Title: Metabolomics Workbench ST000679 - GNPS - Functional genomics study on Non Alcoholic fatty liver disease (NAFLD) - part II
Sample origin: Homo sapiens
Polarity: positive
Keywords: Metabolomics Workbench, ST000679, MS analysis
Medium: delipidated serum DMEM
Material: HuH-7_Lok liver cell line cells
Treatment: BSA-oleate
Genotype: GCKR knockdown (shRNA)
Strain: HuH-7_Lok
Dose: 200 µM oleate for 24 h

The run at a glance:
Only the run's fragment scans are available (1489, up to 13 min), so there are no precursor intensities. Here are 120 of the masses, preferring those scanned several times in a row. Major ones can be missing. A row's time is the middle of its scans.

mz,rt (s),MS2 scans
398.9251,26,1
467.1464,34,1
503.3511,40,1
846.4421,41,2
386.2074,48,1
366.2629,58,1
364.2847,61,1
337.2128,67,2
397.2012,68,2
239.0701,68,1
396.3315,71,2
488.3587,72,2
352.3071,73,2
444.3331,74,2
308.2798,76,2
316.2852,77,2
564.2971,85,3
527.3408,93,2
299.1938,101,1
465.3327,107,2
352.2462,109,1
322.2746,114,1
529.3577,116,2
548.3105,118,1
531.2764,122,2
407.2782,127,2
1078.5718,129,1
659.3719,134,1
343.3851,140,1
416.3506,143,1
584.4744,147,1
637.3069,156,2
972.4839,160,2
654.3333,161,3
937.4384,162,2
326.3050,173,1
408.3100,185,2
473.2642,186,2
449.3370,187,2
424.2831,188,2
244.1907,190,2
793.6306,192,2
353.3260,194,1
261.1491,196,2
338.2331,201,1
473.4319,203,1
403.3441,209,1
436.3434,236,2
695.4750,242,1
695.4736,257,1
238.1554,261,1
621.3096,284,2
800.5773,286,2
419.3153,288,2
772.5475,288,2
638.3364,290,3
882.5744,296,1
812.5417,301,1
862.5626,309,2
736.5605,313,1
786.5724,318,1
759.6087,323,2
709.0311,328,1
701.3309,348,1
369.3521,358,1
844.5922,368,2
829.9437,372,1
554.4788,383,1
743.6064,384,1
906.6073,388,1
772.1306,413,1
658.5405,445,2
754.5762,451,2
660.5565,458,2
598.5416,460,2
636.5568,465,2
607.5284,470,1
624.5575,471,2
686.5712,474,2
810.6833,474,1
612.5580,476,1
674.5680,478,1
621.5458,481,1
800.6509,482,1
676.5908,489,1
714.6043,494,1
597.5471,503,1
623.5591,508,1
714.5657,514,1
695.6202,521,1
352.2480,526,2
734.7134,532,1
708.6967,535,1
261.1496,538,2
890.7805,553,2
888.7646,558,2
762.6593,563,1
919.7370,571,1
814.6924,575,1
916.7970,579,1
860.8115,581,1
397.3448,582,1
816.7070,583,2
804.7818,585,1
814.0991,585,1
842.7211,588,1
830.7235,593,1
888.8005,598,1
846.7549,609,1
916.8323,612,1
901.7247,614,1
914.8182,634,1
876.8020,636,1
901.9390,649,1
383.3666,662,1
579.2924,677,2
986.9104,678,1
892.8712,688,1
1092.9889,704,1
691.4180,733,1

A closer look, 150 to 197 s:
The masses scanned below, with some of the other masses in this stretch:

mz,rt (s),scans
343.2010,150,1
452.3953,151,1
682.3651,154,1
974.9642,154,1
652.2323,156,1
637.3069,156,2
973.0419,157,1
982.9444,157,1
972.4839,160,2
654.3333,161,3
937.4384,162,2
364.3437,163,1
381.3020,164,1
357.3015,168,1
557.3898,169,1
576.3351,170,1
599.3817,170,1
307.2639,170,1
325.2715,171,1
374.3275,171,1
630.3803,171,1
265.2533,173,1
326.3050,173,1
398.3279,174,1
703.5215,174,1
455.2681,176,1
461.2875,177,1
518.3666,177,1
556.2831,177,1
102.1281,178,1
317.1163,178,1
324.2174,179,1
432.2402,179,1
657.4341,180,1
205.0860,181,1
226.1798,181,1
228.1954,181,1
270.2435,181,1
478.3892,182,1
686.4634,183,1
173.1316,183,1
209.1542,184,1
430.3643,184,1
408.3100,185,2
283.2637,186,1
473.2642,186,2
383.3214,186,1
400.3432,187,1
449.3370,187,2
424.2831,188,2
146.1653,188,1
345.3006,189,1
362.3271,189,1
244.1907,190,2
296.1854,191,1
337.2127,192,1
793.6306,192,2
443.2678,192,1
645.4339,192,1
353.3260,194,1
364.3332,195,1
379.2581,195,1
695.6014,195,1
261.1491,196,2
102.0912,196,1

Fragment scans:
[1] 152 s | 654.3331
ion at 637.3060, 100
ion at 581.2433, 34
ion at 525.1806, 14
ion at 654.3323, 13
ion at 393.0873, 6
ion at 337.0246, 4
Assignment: [M+NH4]+ of C33H50O8P2; best candidate, uncertain: CC(C)(C)c1ccc(OP2(=O)OCC3(CO2)COP(=O)(Oc2ccc(C(C)(C)C)cc2C(C)(C)C)OC3)c(C(C)(C)C)c1. (p = 0.63).
Peaks: m/z 654.3323 precursor | m/z 637.3060 C33H51O8P2+ (NH3 lost) | m/z 581.2433 C29H43O8P2+ (C4H11N lost) | m/z 525.1806 C25H35O8P2+ | m/z 393.0873 C15H23O8P2+
Possible structures for C33H50O8P2 [M+NH4]+ (probability): CC(C)(C)c1ccc(OP2(=O)OCC3(CO2)COP(=O)(Oc2ccc(C(C)(C)C)cc2C(C)(C)C)OC3)c(C(C)(C)C)c1 63% | none of these 37%

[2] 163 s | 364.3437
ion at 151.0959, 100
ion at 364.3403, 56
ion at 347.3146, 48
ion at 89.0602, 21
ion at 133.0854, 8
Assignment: Likely 2-[2-(2-tetradecoxyethoxy)ethoxy]ethanol, CCCCCCCCCCCCCCOCCOCCOCCO or a close isomer (C20H42O4, [M+NH4]+). (p = 0.72). Likely class: Organooxygen compounds.
Peaks: m/z 364.3403 precursor | m/z 347.3146 C20H43O4+ (NH3 lost) | m/z 151.0959 C6H15O4+

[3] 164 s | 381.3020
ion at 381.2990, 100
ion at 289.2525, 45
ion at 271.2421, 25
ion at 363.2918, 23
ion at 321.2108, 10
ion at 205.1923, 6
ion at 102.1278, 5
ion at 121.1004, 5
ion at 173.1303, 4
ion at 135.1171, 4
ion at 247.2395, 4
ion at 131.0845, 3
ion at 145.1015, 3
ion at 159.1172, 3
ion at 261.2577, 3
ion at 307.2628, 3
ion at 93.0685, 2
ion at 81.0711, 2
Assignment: C23H41O4+; most likely C23H40O4 as [M+H]+. No structure assigned. (p = 0.80).
Peaks: m/z 381.2990 precursor | m/z 363.2918 C23H39O3+ (H2O lost) | m/z 307.2628 C20H35O2+ (C3H6O2 lost) | m/z 289.2525 C20H33O+ (C3H8O3 lost) | m/z 271.2421 C20H31+ | m/z 261.2577 C19H33+ | m/z 159.1172 C12H15+ | m/z 145.1015 C11H13+ | m/z 135.1171 C10H15+ | m/z 131.0845 C10H11+ | m/z 121.1004 C9H13+

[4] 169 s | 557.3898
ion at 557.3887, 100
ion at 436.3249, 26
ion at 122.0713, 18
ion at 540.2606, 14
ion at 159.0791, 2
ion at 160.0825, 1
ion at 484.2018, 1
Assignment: C32H53N4O2S+; most likely C32H53N4O2S as [M]+. No structure assigned. (p = 0.74). Likely class: Diazines. A better scan would help confirm this.
Peaks: m/z 557.3887 precursor | m/z 436.3249 C26H46NO2S+ | m/z 122.0713 C6H8N3+
Possible structures for C32H53N4O2S [M]+ (probability): CCCCCCCCC=CCCCCCCCCCC(=O)OCCc1sc[n+](Cc2cnc(C)nc2N)c1C (in silico) 8% | CCCCCCCCC=CCCCCCCCCCC(=O)Nc1nc(C)ncc1C[n+]1csc(CCO)c1C (in silico) 6% | none of these 86%

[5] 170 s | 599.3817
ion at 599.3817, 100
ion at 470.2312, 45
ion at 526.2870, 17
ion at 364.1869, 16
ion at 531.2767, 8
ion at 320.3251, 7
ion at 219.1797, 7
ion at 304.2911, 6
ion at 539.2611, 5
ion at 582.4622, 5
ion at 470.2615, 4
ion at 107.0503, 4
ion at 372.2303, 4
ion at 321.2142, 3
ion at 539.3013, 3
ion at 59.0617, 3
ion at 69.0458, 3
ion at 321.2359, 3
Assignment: Fragments with one fitting formula: 107.0503 C7H7O+, 69.0458 C3H5N2+.

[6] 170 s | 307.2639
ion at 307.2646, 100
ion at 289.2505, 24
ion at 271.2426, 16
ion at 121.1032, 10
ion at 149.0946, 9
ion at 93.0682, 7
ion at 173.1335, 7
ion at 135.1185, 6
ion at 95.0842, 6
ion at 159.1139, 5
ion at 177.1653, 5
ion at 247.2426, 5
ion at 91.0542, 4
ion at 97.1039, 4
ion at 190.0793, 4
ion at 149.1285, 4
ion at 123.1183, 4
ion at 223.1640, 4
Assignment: Tentative composition C20H35O2+. A better scan would help confirm this.

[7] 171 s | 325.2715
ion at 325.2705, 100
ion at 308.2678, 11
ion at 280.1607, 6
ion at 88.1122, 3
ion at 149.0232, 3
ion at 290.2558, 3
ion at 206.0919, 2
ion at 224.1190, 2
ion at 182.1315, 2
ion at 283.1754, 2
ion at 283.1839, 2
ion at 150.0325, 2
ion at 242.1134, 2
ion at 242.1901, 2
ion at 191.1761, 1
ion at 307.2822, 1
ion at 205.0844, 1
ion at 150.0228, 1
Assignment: Fragments with one fitting formula: 88.1122 C5H14N+.

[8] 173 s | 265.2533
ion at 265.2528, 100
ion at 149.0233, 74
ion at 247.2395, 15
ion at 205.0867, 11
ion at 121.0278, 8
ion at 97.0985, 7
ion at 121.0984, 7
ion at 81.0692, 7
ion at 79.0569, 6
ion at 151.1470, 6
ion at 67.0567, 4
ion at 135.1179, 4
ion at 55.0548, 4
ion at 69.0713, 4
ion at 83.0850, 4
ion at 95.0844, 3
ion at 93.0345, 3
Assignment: Tentative composition C18H33O+. Possibly formed in the source.

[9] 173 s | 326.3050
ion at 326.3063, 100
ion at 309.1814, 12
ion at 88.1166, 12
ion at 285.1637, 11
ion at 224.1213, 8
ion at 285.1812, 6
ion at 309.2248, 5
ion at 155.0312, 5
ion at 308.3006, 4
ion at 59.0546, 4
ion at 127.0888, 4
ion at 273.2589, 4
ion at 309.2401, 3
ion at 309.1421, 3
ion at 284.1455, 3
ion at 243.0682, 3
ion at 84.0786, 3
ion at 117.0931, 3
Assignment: Tentative composition C20H40NO2+.

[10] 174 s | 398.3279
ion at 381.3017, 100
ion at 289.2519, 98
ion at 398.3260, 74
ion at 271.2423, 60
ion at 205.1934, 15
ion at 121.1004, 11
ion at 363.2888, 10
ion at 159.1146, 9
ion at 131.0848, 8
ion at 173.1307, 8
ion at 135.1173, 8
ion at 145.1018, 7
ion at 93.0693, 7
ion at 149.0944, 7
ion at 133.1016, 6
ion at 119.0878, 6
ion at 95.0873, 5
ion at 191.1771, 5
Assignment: C23H44NO4+; most likely C23H40O4 as [M+NH4]+. No structure assigned. (p = 0.99). Likely class: Glycerolipids.
Peaks: m/z 398.3260 precursor | m/z 381.3017 C23H41O4+ (NH3 lost) | m/z 363.2888 C23H39O3+ (H2O + NH3 lost) | m/z 289.2519 C20H33O+ | m/z 271.2423 C20H31+ | m/z 205.1934 C15H25+ | m/z 145.1018 C11H13+ | m/z 135.1173 C10H15+ | m/z 133.1016 C10H13+ | m/z 131.0848 C10H11+ | m/z 121.1004 C9H13+ | m/z 93.0693 C7H9+

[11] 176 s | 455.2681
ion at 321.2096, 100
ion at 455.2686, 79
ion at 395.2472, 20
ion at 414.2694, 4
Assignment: Ranked ion formulas (unconfirmed): C30H35N2O2+, score 0.17. Losses from the precursor: C2H4O2 to 395.2472.

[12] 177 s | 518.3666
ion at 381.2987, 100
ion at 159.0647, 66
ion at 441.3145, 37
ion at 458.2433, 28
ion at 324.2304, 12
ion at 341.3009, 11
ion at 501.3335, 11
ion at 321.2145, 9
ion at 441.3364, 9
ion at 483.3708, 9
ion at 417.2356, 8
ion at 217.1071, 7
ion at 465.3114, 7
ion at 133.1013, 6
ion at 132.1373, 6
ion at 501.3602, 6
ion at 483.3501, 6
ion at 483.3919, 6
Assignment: Tentatively 2,3-diacetyloxypropyl 12-acetyloxyoctadecanoate, CCCCCCC(CCCCCCCCCCC(=O)OCC(COC(C)=O)OC(C)=O)OC(C)=O or a related isomer (C27H48O8, [M+NH4]+). (p = 0.51).
Peaks: m/z 381.2987 C23H41O4+ | m/z 324.2304 C19H32O4+• | m/z 217.1071 C10H17O5+ | m/z 159.0647 C7H11O4+ | m/z 133.1013 C10H13+
Possible structures for C27H48O8 [M+NH4]+ (probability): 2,3-diacetyloxypropyl 12-acetyloxyoctadecanoate, CCCCCCC(CCCCCCCCCCC(=O)OCC(COC(C)=O)OC(C)=O)OC(C)=O 39% | 1,3-diacetyloxypropan-2-yl 12-acetyloxyoctadecanoate, CCCCCCC(CCCCCCCCCCC(=O)OC(COC(C)=O)COC(C)=O)OC(C)=O 7% | 2,3-diacetyloxypropyl 10-acetyloxyoctadecanoate, CCCCCCCCC(CCCCCCCCC(=O)OCC(COC(C)=O)OC(C)=O)OC(C)=O 4% | none of these 50%

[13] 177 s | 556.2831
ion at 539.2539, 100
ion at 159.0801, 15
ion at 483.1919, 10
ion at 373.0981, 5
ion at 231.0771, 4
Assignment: Ranked ion formulas (unconfirmed): C30H39FN3O6+, score 0.56. If C30H39FN3O6+: fragment formulas: 539.2539 C30H36FN2O6+, 483.1919 C26H28FN2O6+, 159.0801 C11H11O+. Losses from the precursor: NH3 to 539.2539.

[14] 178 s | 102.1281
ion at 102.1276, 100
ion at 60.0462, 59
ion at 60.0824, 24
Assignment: Tentative composition C6H16N+.

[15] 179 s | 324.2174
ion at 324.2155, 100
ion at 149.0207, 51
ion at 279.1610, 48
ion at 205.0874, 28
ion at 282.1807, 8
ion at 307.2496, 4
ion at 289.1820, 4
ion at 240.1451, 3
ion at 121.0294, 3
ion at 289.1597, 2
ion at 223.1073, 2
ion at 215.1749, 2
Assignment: Tentative composition C18H30NO4+. A better scan would help confirm this.

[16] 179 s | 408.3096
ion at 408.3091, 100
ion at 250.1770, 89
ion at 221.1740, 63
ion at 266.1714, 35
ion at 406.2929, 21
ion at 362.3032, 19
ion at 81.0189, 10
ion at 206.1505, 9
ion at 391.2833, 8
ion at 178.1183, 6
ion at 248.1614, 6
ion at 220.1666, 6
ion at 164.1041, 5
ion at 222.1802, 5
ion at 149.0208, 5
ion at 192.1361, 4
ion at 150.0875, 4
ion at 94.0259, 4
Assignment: Tentative composition C24H42NO4+. A better scan would help confirm this.

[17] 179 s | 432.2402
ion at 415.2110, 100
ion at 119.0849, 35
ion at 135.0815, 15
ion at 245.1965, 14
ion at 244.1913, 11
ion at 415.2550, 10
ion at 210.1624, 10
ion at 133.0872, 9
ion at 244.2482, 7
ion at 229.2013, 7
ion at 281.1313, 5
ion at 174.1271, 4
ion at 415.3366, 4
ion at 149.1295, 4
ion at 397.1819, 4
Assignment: Losses from the precursor: NH3 to 415.2110. Fragments with one fitting formula: 135.0815 C9H11O+.

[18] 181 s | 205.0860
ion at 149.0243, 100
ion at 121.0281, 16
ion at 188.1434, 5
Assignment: Likely Monobutyl phthalate, CCCCOC(=O)c1ccccc1C(=O)O or a close isomer (C12H14O4, [M+H-H2O]+). (p = 0.81). Likely class: Benzene and substituted derivatives.
Peaks: m/z 149.0243 C8H5O3+ (C4H8 lost) | m/z 121.0281 C7H5O2+ (C5H8O lost)
Possible structures for C12H14O4 [M+H-H2O]+ (probability): Monobutyl phthalate, CCCCOC(=O)c1ccccc1C(=O)O 39% | none of these 61%

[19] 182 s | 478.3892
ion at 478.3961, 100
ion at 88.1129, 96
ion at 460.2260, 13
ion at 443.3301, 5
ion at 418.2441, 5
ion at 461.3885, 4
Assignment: Ranked ion formulas (unconfirmed): C29H52NO4+, score 0.46. Fragments with one fitting formula: 88.1129 C5H14N+.

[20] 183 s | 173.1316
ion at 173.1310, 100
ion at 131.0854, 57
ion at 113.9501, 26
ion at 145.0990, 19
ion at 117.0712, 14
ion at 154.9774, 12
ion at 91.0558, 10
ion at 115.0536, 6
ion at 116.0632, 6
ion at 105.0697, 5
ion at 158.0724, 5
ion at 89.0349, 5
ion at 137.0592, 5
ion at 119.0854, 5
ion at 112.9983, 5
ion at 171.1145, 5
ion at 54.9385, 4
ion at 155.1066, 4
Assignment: Tentative composition C13H17+. A better scan would help confirm this.

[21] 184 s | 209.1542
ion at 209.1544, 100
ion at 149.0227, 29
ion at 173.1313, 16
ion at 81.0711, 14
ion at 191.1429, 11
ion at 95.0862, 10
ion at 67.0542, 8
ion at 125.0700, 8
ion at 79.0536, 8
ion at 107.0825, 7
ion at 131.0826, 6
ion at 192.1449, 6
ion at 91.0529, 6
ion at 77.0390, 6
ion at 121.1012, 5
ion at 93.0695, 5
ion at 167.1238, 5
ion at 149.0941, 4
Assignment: Ion formula C13H21O2+; adduct and structure open.

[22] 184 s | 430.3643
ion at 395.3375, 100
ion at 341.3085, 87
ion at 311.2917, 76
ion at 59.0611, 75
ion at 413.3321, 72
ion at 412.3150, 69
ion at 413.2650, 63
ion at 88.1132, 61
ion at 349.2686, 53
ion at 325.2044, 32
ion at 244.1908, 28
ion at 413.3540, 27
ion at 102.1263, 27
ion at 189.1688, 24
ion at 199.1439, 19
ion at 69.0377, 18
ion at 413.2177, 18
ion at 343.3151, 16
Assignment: Fragments with one fitting formula: 88.1132 C5H14N+, 59.0611 C2H7N2+.

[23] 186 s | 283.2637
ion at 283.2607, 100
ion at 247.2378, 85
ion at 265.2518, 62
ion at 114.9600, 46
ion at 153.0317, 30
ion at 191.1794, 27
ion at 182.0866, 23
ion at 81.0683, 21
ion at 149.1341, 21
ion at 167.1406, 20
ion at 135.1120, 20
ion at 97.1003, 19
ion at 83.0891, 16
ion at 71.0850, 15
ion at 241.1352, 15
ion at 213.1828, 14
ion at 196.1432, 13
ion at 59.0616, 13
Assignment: Losses from the precursor: H2O to 265.2518. Fragments with one fitting formula: 97.1003 C7H13+, 71.0850 C5H11+.

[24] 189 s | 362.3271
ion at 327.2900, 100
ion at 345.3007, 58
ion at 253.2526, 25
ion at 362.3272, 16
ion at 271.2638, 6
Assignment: Likely the lipid MG 17:0 (C20H40O4, [M+NH4]+). (p = 0.83).
Peaks: m/z 362.3272 precursor | m/z 345.3007 C20H41O4+ (NH3 lost) | m/z 327.2900 C20H39O3+ (H2O + NH3 lost) | m/z 271.2638 C17H35O2+ (C3H9NO2 lost) | m/z 253.2526 C17H33O+

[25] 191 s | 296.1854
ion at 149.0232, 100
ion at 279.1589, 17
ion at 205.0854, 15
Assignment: Likely Dibutyl phthalate, CCCCOC(=O)c1ccccc1C(=O)OCCCC or a close isomer (C16H22O4, [M+NH4]+). (p = 0.90). Likely class: Benzene and substituted derivatives.
Peaks: m/z 279.1589 C16H23O4+ (NH3 lost) | m/z 149.0232 C8H5O3+
Possible structures for C16H22O4 [M+NH4]+ (probability): Dibutyl phthalate, CCCCOC(=O)c1ccccc1C(=O)OCCCC 45% | Diisobutyl phthalate, CC(C)COC(=O)c1ccccc1C(=O)OCC(C)C 3% | none of these 52%

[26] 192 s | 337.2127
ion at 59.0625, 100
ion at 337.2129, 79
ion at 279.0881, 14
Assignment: Ion formula C18H29N2O4+; adduct and structure open. Another ion of the same compound would help confirm this. Much of the strong signal is not assigned to this ion.

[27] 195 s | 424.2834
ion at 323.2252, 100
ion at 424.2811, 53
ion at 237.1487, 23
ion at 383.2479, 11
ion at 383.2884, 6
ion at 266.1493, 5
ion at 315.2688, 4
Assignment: Ranked ion formulas (unconfirmed): C27H38NO3+, score 0.54. The first would be C27H37NO3 as [M+H]+. If C27H38NO3+: assigned product ions: 315.2688 C22H35O+, 237.1487 C14H21O3+.

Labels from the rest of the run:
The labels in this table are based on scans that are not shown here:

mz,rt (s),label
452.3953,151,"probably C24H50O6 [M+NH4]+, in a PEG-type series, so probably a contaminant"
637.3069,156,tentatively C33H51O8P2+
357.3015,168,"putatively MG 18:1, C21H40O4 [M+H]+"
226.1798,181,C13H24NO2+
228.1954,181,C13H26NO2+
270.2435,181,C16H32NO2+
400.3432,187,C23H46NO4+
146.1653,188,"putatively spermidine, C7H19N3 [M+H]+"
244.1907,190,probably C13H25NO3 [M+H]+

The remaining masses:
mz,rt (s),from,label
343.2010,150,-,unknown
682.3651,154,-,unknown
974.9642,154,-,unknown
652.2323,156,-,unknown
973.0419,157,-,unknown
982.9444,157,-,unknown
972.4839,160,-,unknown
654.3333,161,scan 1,"tentatively CC(C)(C)c1ccc(OP2(=O)OCC3(CO2)COP(=O)(Oc2ccc(C(C)(C)C)cc2C(C)(C)C)OC3)c(C(C)(C)C)c1, C33H50O8P2 [M+NH4]+, usually a lab contaminant"
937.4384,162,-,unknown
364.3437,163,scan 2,"likely 2-[2-(2-tetradecoxyethoxy)ethoxy]ethanol or an isomer, C20H42O4 [M+NH4]+, usually a lab contaminant"
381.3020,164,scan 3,probably C23H40O4 [M+H]+
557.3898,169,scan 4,probably C32H53N4O2S [M]+
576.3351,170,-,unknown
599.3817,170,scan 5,unknown
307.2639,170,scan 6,tentatively C20H35O2+
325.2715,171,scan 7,unknown
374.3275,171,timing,probably [M+NH4]+ of the molecule that gives 357.3015 (putatively MG 18:1)
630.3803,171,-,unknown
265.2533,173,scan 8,tentatively C18H33O+
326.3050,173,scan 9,tentatively C20H40NO2+
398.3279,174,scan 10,probably C23H40O4 [M+NH4]+
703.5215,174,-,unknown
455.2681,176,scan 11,unknown
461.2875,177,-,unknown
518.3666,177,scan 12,"tentatively 2,3-diacetyloxypropyl 12-acetyloxyoctadecanoate or an isomer, C27H48O8 [M+NH4]+"
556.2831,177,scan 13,unknown
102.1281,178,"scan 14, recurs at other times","tentatively C6H16N+ (perhaps background, or a peak's tail)"
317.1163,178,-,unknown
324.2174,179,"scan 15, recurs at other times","tentatively C18H30NO4+ (perhaps background, or a peak's tail)"
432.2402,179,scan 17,unknown
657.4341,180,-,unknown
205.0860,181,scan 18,"likely Monobutyl phthalate or an isomer, C12H14O4 [M+H-H2O]+, usually a lab contaminant"
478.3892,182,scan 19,unknown
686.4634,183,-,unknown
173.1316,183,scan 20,tentatively C13H17+
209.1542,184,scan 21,probably C13H21O2+
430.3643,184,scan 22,unknown
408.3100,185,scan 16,tentatively C24H42NO4+
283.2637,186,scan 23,unknown
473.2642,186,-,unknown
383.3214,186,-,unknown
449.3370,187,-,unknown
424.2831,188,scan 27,unknown
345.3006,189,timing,probably [M+H]+ of the molecule that gives 362.3271 (likely MG 17:0)
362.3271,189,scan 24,"likely MG 17:0, C20H40O4 [M+NH4]+"
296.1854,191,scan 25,"likely Dibutyl phthalate or an isomer, C16H22O4 [M+NH4]+, usually a lab contaminant"
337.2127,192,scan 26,probably C18H29N2O4+ (the spectrum may be mixed)
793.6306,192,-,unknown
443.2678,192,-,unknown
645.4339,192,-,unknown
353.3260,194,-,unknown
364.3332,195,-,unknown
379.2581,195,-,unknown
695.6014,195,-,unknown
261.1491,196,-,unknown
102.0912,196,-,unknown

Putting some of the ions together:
- At 168 s, 2 masses probably come from one molecule, putatively MG 18:1 (C21H40O4): 357.3015 [M+H]+ and 374.3275 [M+NH4]+.
- At 189 s, 2 masses probably come from one molecule, likely MG 17:0 (C20H40O4): 362.3271 [M+NH4]+ and 345.3006 [M+H]+.